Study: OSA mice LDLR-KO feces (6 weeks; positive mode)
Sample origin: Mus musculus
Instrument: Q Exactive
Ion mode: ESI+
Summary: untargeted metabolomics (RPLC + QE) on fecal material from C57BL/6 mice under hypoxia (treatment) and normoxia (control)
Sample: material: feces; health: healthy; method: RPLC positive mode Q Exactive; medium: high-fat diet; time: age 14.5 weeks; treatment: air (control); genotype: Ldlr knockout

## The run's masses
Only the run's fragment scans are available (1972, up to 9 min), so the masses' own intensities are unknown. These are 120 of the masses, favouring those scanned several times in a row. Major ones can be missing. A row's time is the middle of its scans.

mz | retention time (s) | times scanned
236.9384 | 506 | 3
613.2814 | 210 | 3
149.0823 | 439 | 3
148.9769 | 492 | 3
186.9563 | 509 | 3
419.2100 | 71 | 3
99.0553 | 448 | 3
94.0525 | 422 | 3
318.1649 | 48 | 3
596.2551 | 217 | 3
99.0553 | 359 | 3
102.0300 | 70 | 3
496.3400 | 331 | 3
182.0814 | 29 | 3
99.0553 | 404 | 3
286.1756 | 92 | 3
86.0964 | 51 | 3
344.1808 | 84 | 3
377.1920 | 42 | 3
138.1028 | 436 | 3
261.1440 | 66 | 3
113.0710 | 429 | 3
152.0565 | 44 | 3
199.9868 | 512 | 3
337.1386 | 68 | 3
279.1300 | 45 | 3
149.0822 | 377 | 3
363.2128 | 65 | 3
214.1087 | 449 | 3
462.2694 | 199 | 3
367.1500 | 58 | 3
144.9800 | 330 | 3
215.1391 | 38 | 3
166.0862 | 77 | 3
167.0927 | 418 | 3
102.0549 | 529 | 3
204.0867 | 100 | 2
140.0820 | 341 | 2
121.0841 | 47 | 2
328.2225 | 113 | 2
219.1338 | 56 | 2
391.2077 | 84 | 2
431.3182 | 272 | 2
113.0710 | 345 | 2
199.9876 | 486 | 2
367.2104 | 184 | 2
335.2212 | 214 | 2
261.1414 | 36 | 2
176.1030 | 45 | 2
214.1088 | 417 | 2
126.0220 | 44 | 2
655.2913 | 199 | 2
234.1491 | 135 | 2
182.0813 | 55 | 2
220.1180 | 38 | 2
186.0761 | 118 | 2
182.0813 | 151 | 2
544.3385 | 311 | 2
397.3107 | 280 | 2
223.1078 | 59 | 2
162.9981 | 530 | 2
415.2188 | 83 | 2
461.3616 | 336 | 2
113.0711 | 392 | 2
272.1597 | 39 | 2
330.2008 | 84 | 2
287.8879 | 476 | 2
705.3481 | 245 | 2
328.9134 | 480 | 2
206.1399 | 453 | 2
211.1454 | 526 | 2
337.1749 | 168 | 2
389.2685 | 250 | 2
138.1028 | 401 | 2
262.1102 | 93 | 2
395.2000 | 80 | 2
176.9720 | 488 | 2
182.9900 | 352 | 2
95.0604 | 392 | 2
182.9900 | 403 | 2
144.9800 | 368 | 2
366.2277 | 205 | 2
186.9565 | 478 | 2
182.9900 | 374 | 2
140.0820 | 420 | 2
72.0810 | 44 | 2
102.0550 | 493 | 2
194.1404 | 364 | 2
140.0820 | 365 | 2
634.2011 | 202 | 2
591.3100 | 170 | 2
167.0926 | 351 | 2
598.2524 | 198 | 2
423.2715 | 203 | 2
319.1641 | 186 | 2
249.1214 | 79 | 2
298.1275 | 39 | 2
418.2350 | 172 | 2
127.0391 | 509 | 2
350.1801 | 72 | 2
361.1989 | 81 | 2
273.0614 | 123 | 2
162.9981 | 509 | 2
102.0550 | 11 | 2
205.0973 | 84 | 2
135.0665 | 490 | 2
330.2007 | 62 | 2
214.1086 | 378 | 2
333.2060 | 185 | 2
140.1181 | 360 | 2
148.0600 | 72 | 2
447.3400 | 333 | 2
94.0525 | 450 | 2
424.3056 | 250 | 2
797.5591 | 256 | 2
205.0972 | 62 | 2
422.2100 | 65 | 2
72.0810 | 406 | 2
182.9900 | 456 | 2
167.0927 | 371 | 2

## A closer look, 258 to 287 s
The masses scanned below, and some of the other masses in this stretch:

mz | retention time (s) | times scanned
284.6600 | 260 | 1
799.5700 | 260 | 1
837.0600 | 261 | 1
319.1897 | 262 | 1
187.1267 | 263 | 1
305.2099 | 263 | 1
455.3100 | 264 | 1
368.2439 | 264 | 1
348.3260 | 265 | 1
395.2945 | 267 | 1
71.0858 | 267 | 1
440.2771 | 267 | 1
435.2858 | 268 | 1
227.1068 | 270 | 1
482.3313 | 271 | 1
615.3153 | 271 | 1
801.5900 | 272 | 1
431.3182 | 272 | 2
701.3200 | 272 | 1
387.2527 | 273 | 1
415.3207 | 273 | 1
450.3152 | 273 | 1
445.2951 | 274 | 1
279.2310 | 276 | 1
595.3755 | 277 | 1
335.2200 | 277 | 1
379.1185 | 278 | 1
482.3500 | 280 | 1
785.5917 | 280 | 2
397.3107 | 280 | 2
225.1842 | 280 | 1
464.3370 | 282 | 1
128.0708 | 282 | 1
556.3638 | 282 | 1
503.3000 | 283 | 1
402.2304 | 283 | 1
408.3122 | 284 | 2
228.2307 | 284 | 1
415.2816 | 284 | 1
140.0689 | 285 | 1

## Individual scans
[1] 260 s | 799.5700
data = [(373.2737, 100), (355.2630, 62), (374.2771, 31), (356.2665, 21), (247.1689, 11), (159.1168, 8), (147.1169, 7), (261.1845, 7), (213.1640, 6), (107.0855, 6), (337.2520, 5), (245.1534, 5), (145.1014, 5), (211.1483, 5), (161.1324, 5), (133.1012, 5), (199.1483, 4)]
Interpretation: Composition C48H79O9+; not identified further. This ion alone may not settle the call.
Peaks:
107.0855 C8H11+
133.1012 C10H13+
145.1014 C11H13+
147.1169 C11H15+
159.1168 C12H15+
161.1324 C12H17+
199.1483 C15H19+
211.1483 C16H19+
213.1640 C16H21+
245.1534 C16H21O2+
247.1689 C16H23O2+
261.1845 C17H25O2+
337.2520 C24H33O+
355.2630 C24H35O2+
373.2737 C24H37O3+

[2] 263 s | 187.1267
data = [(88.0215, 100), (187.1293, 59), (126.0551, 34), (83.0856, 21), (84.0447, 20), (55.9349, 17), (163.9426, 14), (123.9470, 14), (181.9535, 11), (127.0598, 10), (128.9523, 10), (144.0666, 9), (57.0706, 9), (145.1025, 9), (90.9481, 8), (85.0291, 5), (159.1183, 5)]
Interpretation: Small ions: 83.0856 C6H11+, 57.0706 C4H9+.

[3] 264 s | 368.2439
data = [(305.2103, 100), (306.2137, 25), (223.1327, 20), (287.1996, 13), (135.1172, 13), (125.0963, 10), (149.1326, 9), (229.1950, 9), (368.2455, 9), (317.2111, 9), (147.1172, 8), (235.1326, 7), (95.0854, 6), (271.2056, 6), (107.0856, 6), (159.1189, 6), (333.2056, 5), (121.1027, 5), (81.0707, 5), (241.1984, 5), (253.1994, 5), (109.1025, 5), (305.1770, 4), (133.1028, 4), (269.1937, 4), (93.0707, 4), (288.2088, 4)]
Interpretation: Likely formula C20H30O5 ([M+NH4]+, ion C20H34NO5+).
Peaks:
81.0707 C6H9+
93.0707 C7H9+
95.0854 C7H11+
107.0856 C8H11+
125.0963 C8H13O+
135.1172 C10H15+
147.1172 C11H15+
149.1326 C11H17+
223.1327 C13H19O3+
229.1950 C17H25+
235.1326 C14H19O3+
271.2056 C19H27O+
287.1996 C19H27O2+
305.2103 C19H29O3+ loss of CH5NO2
333.2056 C20H29O4+ loss of H2O + NH3
368.2455 precursor

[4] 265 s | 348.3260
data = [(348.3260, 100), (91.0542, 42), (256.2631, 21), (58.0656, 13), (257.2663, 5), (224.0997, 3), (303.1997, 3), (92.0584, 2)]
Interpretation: Likely formula C23H42NO ([M]+, ion C23H42NO+). Likely class: Benzene and substituted derivatives.
Possible structures for C23H42NO [M]+ (probability):
C[N+](C)(CCCCCCCCCCCCCCO)Cc1ccccc1 (in silico) (0.18)
other (0.82)
Peaks:
58.0656 C3H8N+
91.0542 C7H7+
256.2631 C16H34NO+ loss of C7H8
348.3260 precursor

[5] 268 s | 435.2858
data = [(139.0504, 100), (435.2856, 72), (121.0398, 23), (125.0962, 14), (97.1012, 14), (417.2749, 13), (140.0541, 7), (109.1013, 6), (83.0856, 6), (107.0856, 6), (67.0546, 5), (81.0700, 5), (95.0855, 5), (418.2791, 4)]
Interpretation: Likely formula C24H38N2O5 ([M+H]+, ion C24H39N2O5+).
Peaks:
67.0546 C5H7+
81.0700 C6H9+
83.0856 C6H11+
95.0855 C7H11+
97.1012 C7H13+
107.0856 C8H11+
109.1013 C8H13+
121.0398 C6H5N2O+
125.0962 C8H13O+
139.0504 C6H7N2O2+
417.2749 C24H37N2O4+ loss of H2O
435.2856 precursor

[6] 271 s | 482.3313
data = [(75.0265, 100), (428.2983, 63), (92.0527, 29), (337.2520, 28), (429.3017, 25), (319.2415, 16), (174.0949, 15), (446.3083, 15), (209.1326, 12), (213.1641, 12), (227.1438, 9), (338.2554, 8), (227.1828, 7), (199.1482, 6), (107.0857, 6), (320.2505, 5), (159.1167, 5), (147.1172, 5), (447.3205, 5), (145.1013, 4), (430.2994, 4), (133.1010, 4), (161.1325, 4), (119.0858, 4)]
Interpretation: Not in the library, but it fragments like Met-CA (CSCCC(NC(=O)CCC(C)C1CCC2C3C(O)CC4CC(O)CCC4(C)C3CC(O)C12C)C(=O)O) offset by -58.0055 = -C2H2O2. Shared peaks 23, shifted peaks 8. Ion C27H48NO4S+, neutral C27H47NO4S. Treat the relationship as a lead only.
Peaks:
75.0265 C3H7S+
92.0527 C3H10NS+
107.0857 C8H11+
119.0858 C9H11+
145.1013 C11H13+
147.1172 C11H15+
159.1167 C12H15+
161.1325 C12H17+
174.0949 C8H16NOS+
199.1482 C15H19+
209.1326 C16H17+
213.1641 C16H21+
227.1438 C16H19O+
227.1828 C14H27S+
319.2415 C24H31+
337.2520 C24H33O+
428.2983 C27H42NOS+ loss of 3 H2O
430.2994 C23H44NO4S+ loss of C4H4
446.3083 C27H44NO2S+ loss of 2 H2O

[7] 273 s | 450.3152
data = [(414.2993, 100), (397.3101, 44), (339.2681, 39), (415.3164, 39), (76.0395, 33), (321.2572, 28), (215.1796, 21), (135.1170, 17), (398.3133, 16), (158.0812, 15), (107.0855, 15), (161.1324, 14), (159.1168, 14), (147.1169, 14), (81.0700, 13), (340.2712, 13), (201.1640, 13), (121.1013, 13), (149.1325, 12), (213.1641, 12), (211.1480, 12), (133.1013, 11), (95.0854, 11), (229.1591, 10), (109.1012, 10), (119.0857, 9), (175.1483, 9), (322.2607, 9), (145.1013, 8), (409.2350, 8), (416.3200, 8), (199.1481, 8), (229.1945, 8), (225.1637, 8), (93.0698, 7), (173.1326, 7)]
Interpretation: Small ions: 173.1326 C13H17+, 161.1324 C12H17+, 159.1168 C12H15+, 149.1325 C11H17+, 147.1169 C11H15+, 145.1013 C11H13+, 135.1170 C10H15+, 133.1013 C10H13+, 121.1013 C9H13+, 119.0857 C9H11+, 109.1012 C8H13+, 107.0855 C8H11+, 95.0854 C7H11+, 93.0698 C7H9+, 81.0700 C6H9+, 76.0395 C2H6NO2+.

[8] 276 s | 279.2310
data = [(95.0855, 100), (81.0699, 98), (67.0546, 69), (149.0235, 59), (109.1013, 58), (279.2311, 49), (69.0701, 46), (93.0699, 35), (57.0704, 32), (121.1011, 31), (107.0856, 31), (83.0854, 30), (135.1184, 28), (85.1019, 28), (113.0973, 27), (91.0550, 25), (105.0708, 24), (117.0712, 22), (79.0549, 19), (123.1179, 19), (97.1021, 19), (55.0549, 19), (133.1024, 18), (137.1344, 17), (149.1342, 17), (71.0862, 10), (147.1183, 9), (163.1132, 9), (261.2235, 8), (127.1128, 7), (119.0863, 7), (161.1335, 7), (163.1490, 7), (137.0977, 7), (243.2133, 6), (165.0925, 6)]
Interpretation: Tentatively the lipid FA 18:2;O (C18H32O3, [M+H-H2O]+).
Peaks:
55.0549 C4H7+
57.0704 C4H9+
67.0546 C5H7+
69.0701 C5H9+
71.0862 C5H11+
79.0549 C6H7+
81.0699 C6H9+
83.0854 C6H11+
85.1019 C6H13+
91.0550 C7H7+
93.0699 C7H9+
95.0855 C7H11+
97.1021 C7H13+
105.0708 C8H9+
107.0856 C8H11+
109.1013 C8H13+
119.0863 C9H11+
121.1011 C9H13+
161.1335 C12H17+
163.1490 C12H19+
279.2311 precursor

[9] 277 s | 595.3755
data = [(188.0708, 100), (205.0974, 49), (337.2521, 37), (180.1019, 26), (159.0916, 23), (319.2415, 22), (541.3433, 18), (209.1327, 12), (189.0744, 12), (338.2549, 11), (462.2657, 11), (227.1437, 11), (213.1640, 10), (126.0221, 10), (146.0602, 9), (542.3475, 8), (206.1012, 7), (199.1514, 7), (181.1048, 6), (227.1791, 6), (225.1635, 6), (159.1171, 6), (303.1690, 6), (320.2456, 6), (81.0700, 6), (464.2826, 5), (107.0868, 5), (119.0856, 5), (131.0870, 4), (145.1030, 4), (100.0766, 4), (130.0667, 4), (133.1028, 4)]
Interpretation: Neutral formula C35H50N2O6 ([M+H]+); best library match Trp-CA, SMILES CC(CCC(=O)NC(Cc1c[nH]c2ccccc12)C(=O)O)C1CCC2C3C(O)CC4CC(O)CCC4(C)C3CC(O)C12C. Isomers are not excluded.
Peaks:
100.0766 C5H10NO+
119.0856 C9H11+
146.0602 C9H8NO+
159.0916 C10H11N2+ tryptophan immonium
159.1171 C12H15+
188.0708 C11H10NO2+ (*C(Cc1c[nH]c2ccccc12)C(=O)O)
205.0974 C11H13N2O2+ (*NC(Cc1c[nH]c2ccccc12)C(=O)O)
209.1327 C16H17+
213.1640 C16H21+
225.1635 C17H21+
227.1437 C16H19O+
227.1791 C17H23+
319.2415 C24H31+
337.2521 C24H33O+
541.3433 C35H45N2O3+ loss of 3 H2O

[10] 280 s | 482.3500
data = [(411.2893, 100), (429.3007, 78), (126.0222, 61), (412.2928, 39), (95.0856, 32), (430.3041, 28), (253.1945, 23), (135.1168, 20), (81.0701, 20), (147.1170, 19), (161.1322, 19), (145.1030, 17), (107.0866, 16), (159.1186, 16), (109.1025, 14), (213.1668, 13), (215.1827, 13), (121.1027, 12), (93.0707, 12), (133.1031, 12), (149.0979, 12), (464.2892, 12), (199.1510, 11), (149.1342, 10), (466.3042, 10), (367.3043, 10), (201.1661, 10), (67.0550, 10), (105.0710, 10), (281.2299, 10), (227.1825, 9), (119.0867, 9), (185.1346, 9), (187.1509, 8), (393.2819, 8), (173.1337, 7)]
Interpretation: Likely formula C27H44O6 ([M+NH4]+, ion C27H48NO6+). Likely class: Steroids and steroid derivatives.
Peaks:
67.0550 C5H7+
81.0701 C6H9+
93.0707 C7H9+
95.0856 C7H11+
135.1168 C10H15+
147.1170 C11H15+
161.1322 C12H17+
253.1945 C19H25+
411.2893 C27H39O3+
429.3007 C27H41O4+ loss of 2 H2O + NH3

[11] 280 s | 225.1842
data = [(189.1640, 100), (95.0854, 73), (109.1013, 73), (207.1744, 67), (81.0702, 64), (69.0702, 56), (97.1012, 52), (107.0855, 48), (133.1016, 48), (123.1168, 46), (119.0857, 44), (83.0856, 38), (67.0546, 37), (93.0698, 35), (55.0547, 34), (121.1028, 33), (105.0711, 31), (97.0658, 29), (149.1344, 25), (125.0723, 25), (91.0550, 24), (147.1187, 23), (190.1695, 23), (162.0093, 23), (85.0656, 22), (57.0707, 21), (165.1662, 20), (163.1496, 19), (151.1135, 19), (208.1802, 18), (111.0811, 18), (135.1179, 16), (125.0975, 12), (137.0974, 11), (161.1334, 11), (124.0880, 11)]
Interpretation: Composition C14H25O2+; not identified further.
Peaks:
55.0547 C4H7+
57.0707 C4H9+
67.0546 C5H7+
69.0702 C5H9+
81.0702 C6H9+
83.0856 C6H11+
85.0656 C5H9O+
91.0550 C7H7+
93.0698 C7H9+
95.0854 C7H11+
97.0658 C6H9O+
97.1012 C7H13+
107.0855 C8H11+
109.1013 C8H13+
111.0811 C7H11O+
119.0857 C9H11+
123.1168 C9H15+
135.1179 C10H15+ loss of C4H10O2
161.1334 C12H17+
189.1640 C14H21+ loss of 2 H2O
207.1744 C14H23O+ loss of H2O

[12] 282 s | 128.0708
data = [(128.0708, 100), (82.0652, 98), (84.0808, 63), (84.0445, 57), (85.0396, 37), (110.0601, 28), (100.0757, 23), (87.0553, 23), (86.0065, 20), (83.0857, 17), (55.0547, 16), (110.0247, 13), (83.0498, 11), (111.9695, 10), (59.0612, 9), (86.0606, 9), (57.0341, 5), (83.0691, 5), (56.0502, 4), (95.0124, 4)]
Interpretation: Composition C6H10NO2+; not identified further.
Peaks:
55.0547 C4H7+ loss of C2H3NO2
56.0502 C3H6N+ loss of C3H4O2
57.0341 C3H5O+ loss of C3H5NO
82.0652 C5H8N+ loss of CH2O2
83.0498 C5H7O+ loss of CH3NO
84.0445 C4H6NO+ loss of C2H4O
84.0808 C5H10N+ loss of CO2
86.0606 C4H8NO+ loss of C2H2O
100.0757 C5H10NO+ loss of CO
110.0601 C6H8NO+ loss of H2O
128.0708 precursor

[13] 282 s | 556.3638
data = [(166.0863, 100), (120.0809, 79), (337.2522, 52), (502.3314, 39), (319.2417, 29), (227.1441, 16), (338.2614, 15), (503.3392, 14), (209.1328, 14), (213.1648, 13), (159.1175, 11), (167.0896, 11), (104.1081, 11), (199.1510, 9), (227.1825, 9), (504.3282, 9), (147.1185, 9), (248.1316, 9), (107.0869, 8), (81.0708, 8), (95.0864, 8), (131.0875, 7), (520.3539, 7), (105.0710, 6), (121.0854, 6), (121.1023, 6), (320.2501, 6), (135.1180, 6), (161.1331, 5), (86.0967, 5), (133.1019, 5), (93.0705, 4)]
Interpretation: Phe-CA, C33H49NO6, [M+H]+, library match (level 2). SMILES CC(CCC(=O)NC(Cc1ccccc1)C(=O)O)C1CCC2C3C(O)CC4CC(O)CCC4(C)C3CC(O)C12C The spectrum does not separate it from Phe-gMCA (CC(CCC(=O)NC(Cc1ccccc1)C(=O)O)C1CCC2C3C(O)C(O)C4CC(O)CCC4(C)C3CCC12C).
Peaks:
95.0864 C7H11+
120.0809 C8H10N+
133.1019 C10H13+
159.1175 C12H15+
161.1331 C12H17+
166.0863 C9H12NO2+
209.1328 C16H17+
213.1648 C16H21+
227.1441 C16H19O+
319.2417 C24H31+
337.2522 C24H33O+
338.2614 C24H34O+•
502.3314 C33H44NO3+ loss of 3 H2O

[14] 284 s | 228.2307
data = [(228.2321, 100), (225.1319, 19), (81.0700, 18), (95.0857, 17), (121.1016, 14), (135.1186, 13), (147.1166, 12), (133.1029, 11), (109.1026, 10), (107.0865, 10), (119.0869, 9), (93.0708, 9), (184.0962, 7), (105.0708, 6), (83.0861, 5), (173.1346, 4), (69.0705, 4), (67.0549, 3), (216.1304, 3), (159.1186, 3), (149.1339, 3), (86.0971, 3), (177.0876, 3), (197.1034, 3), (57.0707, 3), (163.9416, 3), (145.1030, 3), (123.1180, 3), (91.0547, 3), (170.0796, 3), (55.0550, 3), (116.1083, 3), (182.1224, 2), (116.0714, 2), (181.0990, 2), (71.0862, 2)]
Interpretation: Ion formula probably C14H30NO+. A better scan would help confirm this.

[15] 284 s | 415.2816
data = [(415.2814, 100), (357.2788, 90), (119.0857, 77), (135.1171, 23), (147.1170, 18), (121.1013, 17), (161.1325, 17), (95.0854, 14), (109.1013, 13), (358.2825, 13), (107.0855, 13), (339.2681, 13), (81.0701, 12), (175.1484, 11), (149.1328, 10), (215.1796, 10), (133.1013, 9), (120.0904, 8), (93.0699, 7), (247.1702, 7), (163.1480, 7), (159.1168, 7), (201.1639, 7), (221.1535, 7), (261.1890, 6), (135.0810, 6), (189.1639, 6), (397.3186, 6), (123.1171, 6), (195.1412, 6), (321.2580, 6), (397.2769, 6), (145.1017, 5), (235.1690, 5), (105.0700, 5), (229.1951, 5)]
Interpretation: [M+Na]+ of C24H40O4. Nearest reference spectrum ChenoDeoxyCholic acid, CC(CCC(=O)O)C1CCC2C3C(O)CC4CC(O)CCC4(C)C3CCC12C; the fit is partial, so an isomer is as likely. The isomer CC(CCC(=O)O)C1CCC2C3CCC4C(O)C(O)CCC4(C)C3CCC12C fits about as well. Compound class: Lipids and lipid-like molecules > Steroids and steroid derivatives.
Peaks:
95.0854 C7H11+
107.0855 C8H11+
109.1013 C8H13+
119.0857 C9H11+
121.1013 C9H13+
133.1013 C10H13+
135.1171 C10H15+
147.1170 C11H15+
149.1328 C11H17+
159.1168 C12H15+
161.1325 C12H17+
163.1480 C12H19+
175.1484 C13H19+
189.1639 C14H21+
201.1639 C15H21+
215.1796 C16H23+
221.1535 C14H21O2+
229.1951 C17H25+
235.1690 C15H23O2+
247.1702 C16H23O2+
321.2580 C24H33+
339.2681 C24H35O+
357.2788 C24H37O2+
415.2814 precursor

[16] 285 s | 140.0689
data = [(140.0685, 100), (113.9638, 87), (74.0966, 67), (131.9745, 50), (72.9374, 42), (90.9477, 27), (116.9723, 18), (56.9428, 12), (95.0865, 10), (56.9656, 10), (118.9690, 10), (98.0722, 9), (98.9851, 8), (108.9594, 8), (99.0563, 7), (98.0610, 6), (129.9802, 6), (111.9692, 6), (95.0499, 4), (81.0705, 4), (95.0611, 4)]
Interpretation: Ion formula probably C5H11NNaO2+. This spectrum alone may not be enough to confirm it. Some main peaks are unassigned, so the spectrum may be mixed.

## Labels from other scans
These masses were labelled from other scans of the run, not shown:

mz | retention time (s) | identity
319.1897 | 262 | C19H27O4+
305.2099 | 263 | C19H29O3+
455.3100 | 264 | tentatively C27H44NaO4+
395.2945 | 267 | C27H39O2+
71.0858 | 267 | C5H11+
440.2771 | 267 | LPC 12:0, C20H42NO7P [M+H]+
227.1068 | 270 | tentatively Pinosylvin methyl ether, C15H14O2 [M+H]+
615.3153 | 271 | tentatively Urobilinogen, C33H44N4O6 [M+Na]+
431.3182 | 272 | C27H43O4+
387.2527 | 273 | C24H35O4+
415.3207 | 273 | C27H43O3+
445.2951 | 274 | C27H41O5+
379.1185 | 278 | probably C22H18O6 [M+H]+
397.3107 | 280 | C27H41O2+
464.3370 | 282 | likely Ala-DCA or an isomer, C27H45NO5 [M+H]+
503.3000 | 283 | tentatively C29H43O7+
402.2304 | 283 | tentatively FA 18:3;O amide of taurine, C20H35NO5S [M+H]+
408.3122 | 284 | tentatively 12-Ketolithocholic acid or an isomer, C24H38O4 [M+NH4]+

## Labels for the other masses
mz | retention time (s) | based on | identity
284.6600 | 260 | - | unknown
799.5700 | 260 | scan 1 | probably C48H79O9+
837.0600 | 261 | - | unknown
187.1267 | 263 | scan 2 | unknown
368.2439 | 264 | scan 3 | probably C20H30O5 [M+NH4]+
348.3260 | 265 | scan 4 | probably C23H42NO [M]+
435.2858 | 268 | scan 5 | probably C24H38N2O5 [M+H]+
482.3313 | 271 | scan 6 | C27H48NO4S+
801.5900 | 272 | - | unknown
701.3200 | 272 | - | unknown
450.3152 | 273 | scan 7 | unknown
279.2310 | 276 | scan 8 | tentatively FA 18:2;O, C18H32O3 [M+H-H2O]+
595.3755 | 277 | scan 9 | putatively Trp-CA, C35H50N2O6 [M+H]+
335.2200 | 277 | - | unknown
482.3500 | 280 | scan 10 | probably C27H44O6 [M+NH4]+
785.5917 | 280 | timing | probably [2M+H]+ of the molecule that gives 415.2816 (tentatively ChenoDeoxyCholic acid or an isomer)
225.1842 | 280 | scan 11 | C14H25O2+
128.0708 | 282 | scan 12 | C6H10NO2+
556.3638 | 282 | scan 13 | putatively Phe-CA or an isomer, C33H49NO6 [M+H]+
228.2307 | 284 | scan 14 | tentatively C14H30NO+
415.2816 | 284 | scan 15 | tentatively ChenoDeoxyCholic acid or an isomer, C24H40O4 [M+Na]+
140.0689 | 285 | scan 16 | tentatively C5H11NNaO2+ (the spectrum may be mixed)

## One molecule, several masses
- At 284 s, 2 masses probably come from one molecule, tentatively ChenoDeoxyCholic acid or an isomer (C24H40O4): 415.2816 [M+Na]+ and 785.5917 [2M+H]+.